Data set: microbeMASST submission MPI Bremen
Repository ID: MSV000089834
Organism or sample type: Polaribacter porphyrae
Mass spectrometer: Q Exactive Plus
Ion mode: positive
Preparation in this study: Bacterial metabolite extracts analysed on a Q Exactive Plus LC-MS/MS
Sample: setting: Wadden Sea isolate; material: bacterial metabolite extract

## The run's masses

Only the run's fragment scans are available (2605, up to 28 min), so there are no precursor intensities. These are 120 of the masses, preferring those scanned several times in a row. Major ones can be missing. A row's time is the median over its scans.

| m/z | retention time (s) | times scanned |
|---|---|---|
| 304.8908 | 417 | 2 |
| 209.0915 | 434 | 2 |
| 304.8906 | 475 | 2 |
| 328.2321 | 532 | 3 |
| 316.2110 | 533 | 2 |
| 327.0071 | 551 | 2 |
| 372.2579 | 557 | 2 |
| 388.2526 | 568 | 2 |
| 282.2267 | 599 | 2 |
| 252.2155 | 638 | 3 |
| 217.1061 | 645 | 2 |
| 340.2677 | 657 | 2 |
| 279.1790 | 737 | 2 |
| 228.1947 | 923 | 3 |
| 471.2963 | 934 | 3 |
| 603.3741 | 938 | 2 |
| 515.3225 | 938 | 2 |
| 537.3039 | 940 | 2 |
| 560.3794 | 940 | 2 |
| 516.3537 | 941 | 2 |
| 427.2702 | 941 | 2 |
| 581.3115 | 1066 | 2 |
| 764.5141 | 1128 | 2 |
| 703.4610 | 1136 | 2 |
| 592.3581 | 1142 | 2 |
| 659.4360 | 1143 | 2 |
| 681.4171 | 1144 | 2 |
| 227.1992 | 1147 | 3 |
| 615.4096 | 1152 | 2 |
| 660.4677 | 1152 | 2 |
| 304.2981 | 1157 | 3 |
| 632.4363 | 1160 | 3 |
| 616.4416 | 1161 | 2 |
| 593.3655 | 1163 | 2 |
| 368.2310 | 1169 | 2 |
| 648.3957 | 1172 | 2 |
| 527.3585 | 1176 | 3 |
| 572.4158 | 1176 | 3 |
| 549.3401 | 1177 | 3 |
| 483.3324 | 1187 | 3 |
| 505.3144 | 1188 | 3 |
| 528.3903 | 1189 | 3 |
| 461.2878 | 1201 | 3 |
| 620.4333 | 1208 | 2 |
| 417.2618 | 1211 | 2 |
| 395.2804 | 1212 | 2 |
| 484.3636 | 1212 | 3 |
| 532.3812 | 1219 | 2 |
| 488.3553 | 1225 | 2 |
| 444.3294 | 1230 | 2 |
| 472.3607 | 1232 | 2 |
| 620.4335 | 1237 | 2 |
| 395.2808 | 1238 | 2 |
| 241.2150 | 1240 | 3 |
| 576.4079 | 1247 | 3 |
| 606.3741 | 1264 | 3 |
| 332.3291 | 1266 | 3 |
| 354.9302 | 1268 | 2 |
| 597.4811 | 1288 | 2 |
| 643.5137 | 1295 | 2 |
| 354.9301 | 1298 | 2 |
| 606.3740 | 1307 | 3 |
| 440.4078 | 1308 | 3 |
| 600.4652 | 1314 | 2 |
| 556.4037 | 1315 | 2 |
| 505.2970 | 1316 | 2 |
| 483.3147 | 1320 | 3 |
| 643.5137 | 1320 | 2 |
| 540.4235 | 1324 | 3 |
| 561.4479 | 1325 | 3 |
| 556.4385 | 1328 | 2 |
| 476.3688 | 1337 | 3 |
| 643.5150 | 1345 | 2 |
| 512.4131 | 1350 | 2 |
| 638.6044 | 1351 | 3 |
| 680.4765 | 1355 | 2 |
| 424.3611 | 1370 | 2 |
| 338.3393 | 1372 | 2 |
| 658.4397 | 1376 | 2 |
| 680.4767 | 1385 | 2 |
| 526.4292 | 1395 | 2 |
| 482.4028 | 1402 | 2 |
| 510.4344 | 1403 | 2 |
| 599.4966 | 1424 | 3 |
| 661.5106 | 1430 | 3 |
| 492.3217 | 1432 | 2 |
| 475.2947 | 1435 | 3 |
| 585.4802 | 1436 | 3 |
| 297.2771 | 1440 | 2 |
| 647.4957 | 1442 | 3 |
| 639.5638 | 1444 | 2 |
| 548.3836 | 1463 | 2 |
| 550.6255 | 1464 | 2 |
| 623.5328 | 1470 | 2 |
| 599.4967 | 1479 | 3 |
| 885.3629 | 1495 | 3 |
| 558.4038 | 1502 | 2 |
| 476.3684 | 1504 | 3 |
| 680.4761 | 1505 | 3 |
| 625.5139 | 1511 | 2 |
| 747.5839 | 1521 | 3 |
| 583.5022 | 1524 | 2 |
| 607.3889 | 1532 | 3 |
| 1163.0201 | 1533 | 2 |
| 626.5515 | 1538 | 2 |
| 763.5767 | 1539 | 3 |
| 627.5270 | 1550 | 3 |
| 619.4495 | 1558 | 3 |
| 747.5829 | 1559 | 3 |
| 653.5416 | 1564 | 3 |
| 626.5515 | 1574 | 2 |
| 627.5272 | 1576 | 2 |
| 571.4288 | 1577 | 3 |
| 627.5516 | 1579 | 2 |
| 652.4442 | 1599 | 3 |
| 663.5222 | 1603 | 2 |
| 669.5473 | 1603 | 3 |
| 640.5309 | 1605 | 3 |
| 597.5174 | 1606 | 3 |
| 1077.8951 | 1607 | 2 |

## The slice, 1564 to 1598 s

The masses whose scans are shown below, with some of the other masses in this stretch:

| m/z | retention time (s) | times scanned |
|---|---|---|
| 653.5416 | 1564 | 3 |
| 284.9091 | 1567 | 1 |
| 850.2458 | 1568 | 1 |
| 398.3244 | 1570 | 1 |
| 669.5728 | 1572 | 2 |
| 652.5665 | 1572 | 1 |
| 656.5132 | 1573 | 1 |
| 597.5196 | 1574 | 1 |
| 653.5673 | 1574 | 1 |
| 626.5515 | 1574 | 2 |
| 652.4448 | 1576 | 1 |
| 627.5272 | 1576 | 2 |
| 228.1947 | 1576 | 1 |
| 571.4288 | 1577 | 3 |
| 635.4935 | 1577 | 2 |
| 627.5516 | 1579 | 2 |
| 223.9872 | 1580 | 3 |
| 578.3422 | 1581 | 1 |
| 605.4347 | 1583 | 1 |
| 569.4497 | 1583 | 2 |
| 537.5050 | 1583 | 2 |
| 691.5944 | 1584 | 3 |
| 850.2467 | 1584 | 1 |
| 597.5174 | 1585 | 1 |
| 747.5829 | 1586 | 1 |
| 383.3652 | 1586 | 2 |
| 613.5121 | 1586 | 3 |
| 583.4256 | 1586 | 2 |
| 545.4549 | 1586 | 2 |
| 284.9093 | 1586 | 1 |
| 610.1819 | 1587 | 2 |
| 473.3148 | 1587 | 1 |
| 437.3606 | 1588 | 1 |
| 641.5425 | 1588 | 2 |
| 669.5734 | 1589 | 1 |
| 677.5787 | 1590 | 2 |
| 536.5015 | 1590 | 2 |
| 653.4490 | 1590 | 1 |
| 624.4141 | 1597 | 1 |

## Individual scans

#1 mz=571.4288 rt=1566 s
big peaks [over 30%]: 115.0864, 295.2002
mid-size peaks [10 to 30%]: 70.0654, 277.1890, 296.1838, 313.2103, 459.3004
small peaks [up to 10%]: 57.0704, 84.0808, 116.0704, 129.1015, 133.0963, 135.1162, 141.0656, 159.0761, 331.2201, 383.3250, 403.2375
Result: C31H59N2O7+; most likely C31H58N2O7 as [M+H]+. No structure assigned. Estimated probability 0.92. Likely class: Carboxylic acids and derivatives.
Peak assignments: 70.0654: C4H8N+; 84.0808: C5H10N+; 115.0864: C5H11N2O+; 116.0704: C5H10NO2+; 129.1015: C6H13N2O+; 159.0761: C6H11N2O3+; 295.2002: C16H27N2O3+

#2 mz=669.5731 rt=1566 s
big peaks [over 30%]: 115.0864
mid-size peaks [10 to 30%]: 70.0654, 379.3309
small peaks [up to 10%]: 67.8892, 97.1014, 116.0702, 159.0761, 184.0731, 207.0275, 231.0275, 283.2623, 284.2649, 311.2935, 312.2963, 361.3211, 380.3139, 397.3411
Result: C39H77N2O6+; most likely C39H76N2O6 as [M+H]+. No structure assigned. Estimated probability 0.97. Likely class: Carboxylic acids and derivatives.
Peak assignments: 70.0654: C4H8N+; 115.0864: C5H11N2O+; 116.0702: C5H10NO2+; 283.2623: C18H35O2+; 311.2935: C20H39O2+; 361.3211: C23H41N2O+; 379.3309: C23H43N2O2+; 380.3139: C23H42NO3+; 397.3411: C23H45N2O3+

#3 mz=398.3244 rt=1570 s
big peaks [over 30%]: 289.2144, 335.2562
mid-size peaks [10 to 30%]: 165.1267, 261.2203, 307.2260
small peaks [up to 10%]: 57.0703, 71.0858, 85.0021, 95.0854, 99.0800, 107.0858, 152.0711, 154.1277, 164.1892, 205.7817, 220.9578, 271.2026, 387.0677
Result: C23H44NO4+; most likely C23H40O4 as [M+NH4]+. No structure assigned.

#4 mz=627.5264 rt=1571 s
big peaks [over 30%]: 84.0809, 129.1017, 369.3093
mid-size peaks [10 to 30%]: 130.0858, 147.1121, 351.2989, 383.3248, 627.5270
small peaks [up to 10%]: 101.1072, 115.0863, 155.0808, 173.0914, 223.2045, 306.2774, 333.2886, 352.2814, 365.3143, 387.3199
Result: C36H71N2O6+; most likely C36H70N2O6 as [M+H]+. No structure assigned. Estimated probability 0.98.
Peak assignments: 84.0809: C5H10N+; 101.1072: C5H13N2+; 115.0863: C5H11N2O+; 129.1017: C6H13N2O+; 130.0858: C6H12NO2+; 147.1121: C6H15N2O2+; 173.0914: C7H13N2O3+; 333.2886: C21H37N2O+; 351.2989: C21H39N2O2+; 369.3093: C21H41N2O3+; 383.3248: C22H43N2O3+; 387.3199: C21H43N2O4+; 627.5270: C36H71N2O6+ (precursor)

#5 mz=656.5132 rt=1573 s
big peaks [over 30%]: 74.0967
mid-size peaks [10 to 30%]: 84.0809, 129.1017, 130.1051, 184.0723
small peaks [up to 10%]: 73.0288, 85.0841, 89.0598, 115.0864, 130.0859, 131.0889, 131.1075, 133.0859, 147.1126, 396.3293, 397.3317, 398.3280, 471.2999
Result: Small ions: 147.1126 C6H15N2O2+, 130.0859 C6H12NO2+, 129.1017 C6H13N2O+, 84.0809 C5H10N+, 74.0967 C4H12N+, 73.0288 C3H5O2+. Often a marker: 84.0809 (lysine or pipecolate immonium); isomers are possible.

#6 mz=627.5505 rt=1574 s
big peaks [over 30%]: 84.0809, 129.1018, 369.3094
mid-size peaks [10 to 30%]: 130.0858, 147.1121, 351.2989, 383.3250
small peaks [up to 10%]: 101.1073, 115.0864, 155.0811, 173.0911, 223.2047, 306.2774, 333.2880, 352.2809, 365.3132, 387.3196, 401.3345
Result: Small ions: 147.1121 C6H15N2O2+, 130.0858 C6H12NO2+, 129.1018 C6H13N2O+, 115.0864 C5H11N2O+, 84.0809 C5H10N+. Often a marker: 84.0809 (lysine or pipecolate immonium); isomers are possible.

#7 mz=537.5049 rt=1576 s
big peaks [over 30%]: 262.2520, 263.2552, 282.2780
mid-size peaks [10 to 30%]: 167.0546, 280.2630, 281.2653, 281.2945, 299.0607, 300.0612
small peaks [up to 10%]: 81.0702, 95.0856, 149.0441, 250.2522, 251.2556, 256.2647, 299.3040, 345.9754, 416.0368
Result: Ion formula C34H66NO3+; adduct and structure open. What was isolated is the M+1 isotope of that ion.

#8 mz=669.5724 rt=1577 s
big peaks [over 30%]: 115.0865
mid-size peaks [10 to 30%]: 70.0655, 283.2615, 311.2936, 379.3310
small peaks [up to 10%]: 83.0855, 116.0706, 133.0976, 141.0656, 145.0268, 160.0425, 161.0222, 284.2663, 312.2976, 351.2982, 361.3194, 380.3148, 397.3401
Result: C39H77N2O6+; most likely C39H76N2O6 as [M+H]+. No structure assigned. Estimated probability 0.97.
Peak assignments: 70.0655: C4H8N+; 115.0865: C5H11N2O+; 116.0706: C5H10NO2+; 311.2936: C20H39O2+; 361.3194: C23H41N2O+; 379.3310: C23H43N2O2+; 380.3148: C23H42NO3+

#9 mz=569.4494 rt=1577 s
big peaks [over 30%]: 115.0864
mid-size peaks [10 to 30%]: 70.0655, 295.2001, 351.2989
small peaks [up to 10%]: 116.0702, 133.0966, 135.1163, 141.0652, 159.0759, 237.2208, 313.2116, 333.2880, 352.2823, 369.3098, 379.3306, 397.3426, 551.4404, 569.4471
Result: C32H61N2O6+; most likely C32H60N2O6 as [M+H]+. No structure assigned. Estimated probability 0.78. Likely class: Carboxylic acids and derivatives.
Peak assignments: 70.0655: C4H8N+; 115.0864: C5H11N2O+; 116.0702: C5H10NO2+; 133.0966: C5H13N2O2+; 295.2001: C16H27N2O3+; 351.2989: C21H39N2O2+; 369.3098: C21H41N2O3+; 379.3306: C23H43N2O2+; 551.4404: C32H59N2O5+; 569.4471: C32H61N2O6+ (precursor)

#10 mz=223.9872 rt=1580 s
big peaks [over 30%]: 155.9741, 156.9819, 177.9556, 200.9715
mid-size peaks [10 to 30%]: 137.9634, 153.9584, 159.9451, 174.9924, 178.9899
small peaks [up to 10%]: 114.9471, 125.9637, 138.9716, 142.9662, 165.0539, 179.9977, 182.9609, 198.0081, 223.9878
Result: Reads as inorganic or metal-containing ion. Estimated probability 0.80.

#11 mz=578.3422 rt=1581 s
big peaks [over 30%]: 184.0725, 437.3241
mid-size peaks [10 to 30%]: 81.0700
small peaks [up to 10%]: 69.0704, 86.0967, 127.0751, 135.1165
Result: Ion formula C28H53NO9P+; adduct and structure open. Estimated probability 0.96. Likely class: Glycerophospholipids.
Peak assignments: 81.0700: C6H9+; 184.0725: C5H15NO4P+; 437.3241: C26H45O5+

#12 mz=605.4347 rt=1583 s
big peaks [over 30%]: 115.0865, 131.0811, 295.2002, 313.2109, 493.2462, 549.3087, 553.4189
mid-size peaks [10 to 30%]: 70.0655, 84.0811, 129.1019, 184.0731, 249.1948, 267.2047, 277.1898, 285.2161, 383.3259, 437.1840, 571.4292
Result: Small ions: 131.0811 C5H11N2O2+, 129.1019 C6H13N2O+, 115.0865 C5H11N2O+, 84.0811 C5H10N+, 70.0655 C4H8N+. Often a marker: 70.0655 (proline immonium); isomers are possible. Tentative formulas, best first: C31H61N2O9+, score 0.09.

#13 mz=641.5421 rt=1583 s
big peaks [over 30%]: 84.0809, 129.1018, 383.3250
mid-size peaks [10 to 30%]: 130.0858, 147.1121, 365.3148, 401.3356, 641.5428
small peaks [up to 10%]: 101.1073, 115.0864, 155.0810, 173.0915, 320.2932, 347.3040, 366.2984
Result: C37H73N2O6+; most likely C37H72N2O6 as [M+H]+. No structure assigned. Estimated probability 0.96.
Peak assignments: 84.0809: C5H10N+; 129.1018: C6H13N2O+; 130.0858: C6H12NO2+; 147.1121: C6H15N2O2+; 173.0915: C7H13N2O3+; 320.2932: C21H38NO+; 347.3040: C22H39N2O+; 365.3148: C22H41N2O2+; 366.2984: C22H40NO3+; 383.3250: C22H43N2O3+; 401.3356: C22H45N2O4+; 641.5428: C37H73N2O6+ (precursor)

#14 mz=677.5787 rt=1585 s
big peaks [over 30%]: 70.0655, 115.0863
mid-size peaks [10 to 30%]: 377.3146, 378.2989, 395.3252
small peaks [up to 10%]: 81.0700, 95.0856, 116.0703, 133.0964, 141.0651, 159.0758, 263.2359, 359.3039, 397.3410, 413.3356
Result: C41H77N2O5+; most likely C41H76N2O5 as [M+H]+. No structure assigned. Estimated probability 0.90. Likely class: Carboxylic acids and derivatives.
Possible structures for C41H76N2O5 [M+H]+ (probability): CCCCCCCCC=CCCCCCCCC(=O)OC(C=CCCCCCCCC)CCCCCCC(=O)NC(CCCN)C(=O)O: 6%; CCCCCCCCC=CCCCCCCCC(=O)OC(CCCCCC=CCCCCCCCC)CC(=O)NC(CCCN)C(=O)O (in silico): 5%; something else: 89%
Peak assignments: 70.0655: C4H8N+; 115.0863: C5H11N2O+; 116.0703: C5H10NO2+; 263.2359: C18H31O+; 359.3039: C23H39N2O+; 377.3146: C23H41N2O2+; 378.2989: C23H40NO3+; 395.3252: C23H43N2O3+

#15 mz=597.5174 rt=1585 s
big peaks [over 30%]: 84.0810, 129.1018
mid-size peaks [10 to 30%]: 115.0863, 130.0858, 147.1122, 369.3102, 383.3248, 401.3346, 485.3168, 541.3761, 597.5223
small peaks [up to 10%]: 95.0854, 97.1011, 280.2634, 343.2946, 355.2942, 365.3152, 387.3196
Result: C35H69N2O5+; most likely C35H68N2O5 as [M+H]+. No structure assigned. Estimated probability 0.98. Likely class: Carboxylic acids and derivatives.
Peak assignments: 84.0810: C5H10N+; 95.0854: C7H11+; 97.1011: C7H13+; 115.0863: C5H11N2O+; 129.1018: C6H13N2O+; 130.0858: C6H12NO2+; 147.1122: C6H15N2O2+; 280.2634: C18H34NO+; 343.2946: C19H39N2O3+; 355.2942: C20H39N2O3+; 365.3152: C22H41N2O2+; 369.3102: C21H41N2O3+; 383.3248: C22H43N2O3+; 597.5223: C35H69N2O5+ (precursor)

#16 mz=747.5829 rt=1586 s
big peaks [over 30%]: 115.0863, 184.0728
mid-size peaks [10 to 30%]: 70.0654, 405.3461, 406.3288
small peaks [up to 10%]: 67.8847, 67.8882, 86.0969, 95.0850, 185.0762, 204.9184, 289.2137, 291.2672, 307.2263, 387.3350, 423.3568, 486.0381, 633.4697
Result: Small ions: 115.0863 C5H11N2O+, 70.0654 C4H8N+. Often a marker: 70.0654 (proline immonium); isomers are possible.

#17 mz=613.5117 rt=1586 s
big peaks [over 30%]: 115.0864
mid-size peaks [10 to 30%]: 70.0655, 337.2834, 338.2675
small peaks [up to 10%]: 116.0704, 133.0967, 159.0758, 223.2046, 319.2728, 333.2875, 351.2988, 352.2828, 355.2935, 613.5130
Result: C35H69N2O6+; most likely C35H68N2O6 as [M+H]+. No structure assigned. Estimated probability 0.99. Likely class: Carboxylic acids and derivatives.
Possible structures for C35H68N2O6 [M+H]+ (probability): CC(C)CCCCCCCCCC(O)CC(=O)OC(CCCCCCCCCC(C)C)CC(=O)NC(CCCN)C(=O)O (in silico): 13%; something else: 87%
Peak assignments: 70.0655: C4H8N+; 115.0864: C5H11N2O+; 116.0704: C5H10NO2+; 319.2728: C20H35N2O+; 337.2834: C20H37N2O2+; 338.2675: C20H36NO3+; 351.2988: C21H39N2O2+; 613.5130: C35H69N2O6+ (precursor)

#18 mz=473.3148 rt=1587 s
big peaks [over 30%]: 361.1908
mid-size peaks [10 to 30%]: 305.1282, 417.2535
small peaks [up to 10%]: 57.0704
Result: Ion formula probably C29H46O3P+. Estimated probability 0.72. Likely class: Benzene and substituted derivatives.
Peak assignments: 361.1908: C21H30O3P+; 417.2535: C25H38O3P+

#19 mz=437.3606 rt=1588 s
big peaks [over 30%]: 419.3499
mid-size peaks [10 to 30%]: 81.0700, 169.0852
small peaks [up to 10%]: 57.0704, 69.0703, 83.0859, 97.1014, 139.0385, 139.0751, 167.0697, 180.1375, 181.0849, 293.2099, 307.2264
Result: C27H49O4+; most likely C27H48O4 as [M+H]+. No structure assigned. Estimated probability 0.98. Likely class: Fatty Acyls.
Peak assignments: 57.0704: C4H9+; 81.0700: C6H9+; 83.0859: C6H11+; 139.0385: C7H7O3+; 167.0697: C9H11O3+; 169.0852: C9H13O3+; 293.2099: C18H29O3+; 419.3499: C27H47O3+

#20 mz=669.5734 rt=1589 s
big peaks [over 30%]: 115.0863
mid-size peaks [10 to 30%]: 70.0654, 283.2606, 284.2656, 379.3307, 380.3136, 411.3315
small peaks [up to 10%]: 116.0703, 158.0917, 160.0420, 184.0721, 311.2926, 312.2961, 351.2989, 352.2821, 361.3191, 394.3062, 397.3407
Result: C39H77N2O6+; most likely C39H76N2O6 as [M+H]+. No structure assigned. Estimated probability 0.95. Likely class: Carboxylic acids and derivatives.
Peak assignments: 70.0654: C4H8N+; 115.0863: C5H11N2O+; 116.0703: C5H10NO2+; 351.2989: C21H39N2O2+; 379.3307: C23H43N2O2+; 397.3407: C23H45N2O3+

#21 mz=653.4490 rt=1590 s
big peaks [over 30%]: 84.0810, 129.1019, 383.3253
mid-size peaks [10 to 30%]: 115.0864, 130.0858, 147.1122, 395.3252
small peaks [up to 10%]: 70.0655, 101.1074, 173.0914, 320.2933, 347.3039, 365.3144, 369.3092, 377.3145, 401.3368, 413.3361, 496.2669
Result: Small ions: 147.1122 C6H15N2O2+, 130.0858 C6H12NO2+, 129.1019 C6H13N2O+, 115.0864 C5H11N2O+, 84.0810 C5H10N+. Often a marker: 84.0810 (lysine or pipecolate immonium); isomers are possible. Tentative formulas, best first: C39H61N2O6+, score 0.45.

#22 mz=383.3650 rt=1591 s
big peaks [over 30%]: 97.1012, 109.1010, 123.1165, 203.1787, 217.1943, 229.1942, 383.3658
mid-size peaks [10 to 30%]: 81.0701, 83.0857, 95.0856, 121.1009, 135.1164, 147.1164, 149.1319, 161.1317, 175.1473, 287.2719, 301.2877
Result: Formula only (level 4): ion C28H47+; adduct uncertain.
Peak assignments: 81.0701: C6H9+; 83.0857: C6H11+; 95.0856: C7H11+; 97.1012: C7H13+; 109.1010: C8H13+; 121.1009: C9H13+; 123.1165: C9H15+; 135.1164: C10H15+; 147.1164: C11H15+; 149.1319: C11H17+; 161.1317: C12H17+; 175.1473: C13H19+; 203.1787: C15H23+; 217.1943: C16H25+; 229.1942: C17H25+; 287.2719: C21H35+; 301.2877: C22H37+; 383.3658: C28H47+ (precursor)

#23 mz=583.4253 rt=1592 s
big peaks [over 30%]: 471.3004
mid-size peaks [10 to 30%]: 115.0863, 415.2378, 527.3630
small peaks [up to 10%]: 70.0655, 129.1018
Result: C37H60O3P+; most likely C37H59O3P as [M+H]+. No structure assigned. Estimated probability 0.83. Likely class: Benzene and substituted derivatives.
Possible structures for C37H59O3P [M+H]+ (probability): CCCCC(CC)COP1Oc2c(cc(C(C)(C)C)cc2C(C)(C)C)Cc2cc(C(C)(C)C)cc(C(C)(C)C)c2O1: 19%; CCCCCCCCOP1Oc2c(cc(C(C)(C)C)cc2C(C)(C)C)Cc2cc(C(C)(C)C)cc(C(C)(C)C)c2O1: 11%; CCCCCCCCOc1c(C(C)(C)C)cc(C(C)(C)C)c2c1Cc1cc(C(C)(C)C)cc(C(C)(C)C)c1OPO2: 3%; something else: 67%
Peak assignments: 415.2378: C25H36O3P+; 471.3004: C29H44O3P+; 527.3630: C33H52O3P+

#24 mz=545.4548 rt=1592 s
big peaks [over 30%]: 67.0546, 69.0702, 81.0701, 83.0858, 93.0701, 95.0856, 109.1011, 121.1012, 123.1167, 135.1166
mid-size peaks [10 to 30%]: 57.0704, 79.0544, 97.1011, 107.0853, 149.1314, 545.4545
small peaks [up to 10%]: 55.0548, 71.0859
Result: Ion formula probably C35H61O4+. Estimated probability 0.70.
Peak assignments: 55.0548: C4H7+; 57.0704: C4H9+; 67.0546: C5H7+; 69.0702: C5H9+; 71.0859: C5H11+; 79.0544: C6H7+; 81.0701: C6H9+; 83.0858: C6H11+; 93.0701: C7H9+; 95.0856: C7H11+; 97.1011: C7H13+; 107.0853: C8H11+; 109.1011: C8H13+; 121.1012: C9H13+; 123.1167: C9H15+; 135.1166: C10H15+; 149.1314: C11H17+; 545.4545: C35H61O4+ (precursor)

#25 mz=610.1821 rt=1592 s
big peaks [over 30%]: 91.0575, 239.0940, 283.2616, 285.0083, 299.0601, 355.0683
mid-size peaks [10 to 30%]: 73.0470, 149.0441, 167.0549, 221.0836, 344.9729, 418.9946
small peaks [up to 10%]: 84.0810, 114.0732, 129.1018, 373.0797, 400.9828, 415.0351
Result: Reads as siloxane background ion. Estimated probability 0.95.

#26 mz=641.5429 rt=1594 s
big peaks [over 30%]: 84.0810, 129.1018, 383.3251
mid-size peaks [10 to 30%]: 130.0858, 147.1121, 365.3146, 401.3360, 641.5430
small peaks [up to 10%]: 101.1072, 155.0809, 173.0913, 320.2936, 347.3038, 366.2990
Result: C37H73N2O6+; most likely C37H72N2O6 as [M+H]+. No structure assigned. Estimated probability 0.96. Likely class: Carboxylic acids and derivatives.
Peak assignments: 84.0810: C5H10N+; 101.1072: C5H13N2+; 129.1018: C6H13N2O+; 130.0858: C6H12NO2+; 147.1121: C6H15N2O2+; 173.0913: C7H13N2O3+; 320.2936: C21H38NO+; 347.3038: C22H39N2O+; 365.3146: C22H41N2O2+; 366.2990: C22H40NO3+; 383.3251: C22H43N2O3+; 401.3360: C22H45N2O4+; 641.5430: C37H73N2O6+ (precursor)

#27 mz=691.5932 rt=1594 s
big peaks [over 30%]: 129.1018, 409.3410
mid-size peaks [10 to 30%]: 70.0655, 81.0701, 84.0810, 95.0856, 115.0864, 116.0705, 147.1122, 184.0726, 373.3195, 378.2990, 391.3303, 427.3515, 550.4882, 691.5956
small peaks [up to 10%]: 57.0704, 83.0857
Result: Tentatively CCCCCC=CCC=CCCCCCCCCCC(=O)OC(CCCCCCCC)CCCCCCCC(=O)NC(CCCN)C(=O)O or a related isomer (C42H78N2O5, [M+H]+). This scan alone may not settle the call. Estimated probability 0.50.
Peak assignments: 57.0704: C4H9+; 70.0655: C4H8N+; 81.0701: C6H9+; 83.0857: C6H11+; 84.0810: C5H10N+; 95.0856: C7H11+; 115.0864: C5H11N2O+; 116.0705: C5H10NO2+; 129.1018: C6H13N2O+; 147.1122: C6H15N2O2+; 373.3195: C24H41N2O+; 378.2990: C23H40NO3+; 391.3303: C24H43N2O2+; 409.3410: C24H45N2O3+; 427.3515: C24H47N2O4+; 691.5956: C42H79N2O5+ (precursor)

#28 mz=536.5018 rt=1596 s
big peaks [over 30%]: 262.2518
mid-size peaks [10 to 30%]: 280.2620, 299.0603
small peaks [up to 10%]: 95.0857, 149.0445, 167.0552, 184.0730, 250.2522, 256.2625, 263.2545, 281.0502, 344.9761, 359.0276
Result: C34H66NO3+; most likely C34H65NO3 as [M+H]+. No structure assigned. Estimated probability 0.96.
Peak assignments: 250.2522: C17H32N+; 262.2518: C18H32N+; 280.2620: C18H34NO+

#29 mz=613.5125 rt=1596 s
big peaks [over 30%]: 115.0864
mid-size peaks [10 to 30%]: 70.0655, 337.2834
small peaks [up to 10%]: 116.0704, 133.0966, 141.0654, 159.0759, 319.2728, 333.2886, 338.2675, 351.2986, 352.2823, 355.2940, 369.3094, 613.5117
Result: C35H69N2O6+; most likely C35H68N2O6 as [M+H]+. No structure assigned. Estimated probability 0.99. Likely class: Carboxylic acids and derivatives.
Possible structures for C35H68N2O6 [M+H]+ (probability): CC(C)CCCCCCCCCC(O)CC(=O)OC(CCCCCCCCCC(C)C)CC(=O)NC(CCCN)C(=O)O (in silico): 13%; something else: 87%
Peak assignments: 70.0655: C4H8N+; 115.0864: C5H11N2O+; 116.0704: C5H10NO2+; 319.2728: C20H35N2O+; 337.2834: C20H37N2O2+; 338.2675: C20H36NO3+; 355.2940: C20H39N2O3+; 613.5117: C35H69N2O6+ (precursor)

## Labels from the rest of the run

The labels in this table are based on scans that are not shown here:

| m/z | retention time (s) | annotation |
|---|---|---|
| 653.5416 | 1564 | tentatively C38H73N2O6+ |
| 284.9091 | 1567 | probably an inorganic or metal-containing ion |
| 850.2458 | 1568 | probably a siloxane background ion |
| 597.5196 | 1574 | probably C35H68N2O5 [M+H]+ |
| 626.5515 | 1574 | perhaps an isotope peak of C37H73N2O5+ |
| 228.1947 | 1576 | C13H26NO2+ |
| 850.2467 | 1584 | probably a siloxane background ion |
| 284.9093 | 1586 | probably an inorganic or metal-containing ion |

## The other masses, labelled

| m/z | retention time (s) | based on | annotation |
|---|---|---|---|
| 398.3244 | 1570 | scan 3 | probably C23H40O4 [M+NH4]+ |
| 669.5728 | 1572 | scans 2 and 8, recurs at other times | probably C39H76N2O6 [M+H]+ (perhaps background, or a peak's tail) |
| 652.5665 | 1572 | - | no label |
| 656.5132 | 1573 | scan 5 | no label |
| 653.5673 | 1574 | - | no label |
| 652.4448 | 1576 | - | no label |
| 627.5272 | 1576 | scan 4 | probably C36H70N2O6 [M+H]+ |
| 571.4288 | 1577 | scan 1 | probably C31H58N2O7 [M+H]+ |
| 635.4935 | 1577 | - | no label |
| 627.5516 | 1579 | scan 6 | no label |
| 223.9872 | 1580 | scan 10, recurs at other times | probably an inorganic or metal-containing ion (perhaps background, or a peak's tail) |
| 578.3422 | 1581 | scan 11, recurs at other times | C28H53NO9P+ (perhaps background, or a peak's tail) |
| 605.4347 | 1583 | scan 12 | no label |
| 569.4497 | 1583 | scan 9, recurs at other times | probably C32H60N2O6 [M+H]+ (perhaps background, or a peak's tail) |
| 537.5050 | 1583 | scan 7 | perhaps an isotope peak of C34H66NO3+ |
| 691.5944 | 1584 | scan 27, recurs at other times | tentatively CCCCCC=CCC=CCCCCCCCCCC(=O)OC(CCCCCCCC)CCCCCCCC(=O)NC(CCCN)C(=O)O or an isomer, C42H78N2O5 [M+H]+ (perhaps background, or a peak's tail) |
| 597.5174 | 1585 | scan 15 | probably C35H68N2O5 [M+H]+ |
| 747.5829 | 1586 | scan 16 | no label |
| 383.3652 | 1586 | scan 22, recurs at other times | C28H47+ (perhaps background, or a peak's tail) |
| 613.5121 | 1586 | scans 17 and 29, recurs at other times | probably C35H68N2O6 [M+H]+ (perhaps background, or a peak's tail) |
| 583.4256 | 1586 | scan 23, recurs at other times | probably C37H59O3P [M+H]+ (perhaps background, or a peak's tail) |
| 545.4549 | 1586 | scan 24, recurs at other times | tentatively C35H61O4+ (perhaps background, or a peak's tail) |
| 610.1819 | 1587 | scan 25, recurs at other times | probably a siloxane background ion (perhaps background, or a peak's tail) |
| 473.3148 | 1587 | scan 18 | tentatively C29H46O3P+ |
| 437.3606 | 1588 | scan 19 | probably C27H48O4 [M+H]+ |
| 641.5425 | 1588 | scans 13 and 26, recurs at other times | probably C37H72N2O6 [M+H]+ (perhaps background, or a peak's tail) |
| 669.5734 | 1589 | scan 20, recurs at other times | probably C39H76N2O6 [M+H]+ (perhaps background, or a peak's tail) |
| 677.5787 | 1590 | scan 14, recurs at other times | probably C41H76N2O5 [M+H]+ (perhaps background, or a peak's tail) |
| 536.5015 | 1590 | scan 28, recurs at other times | probably C34H65NO3 [M+H]+ (perhaps background, or a peak's tail) |
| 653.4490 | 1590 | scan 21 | no label |
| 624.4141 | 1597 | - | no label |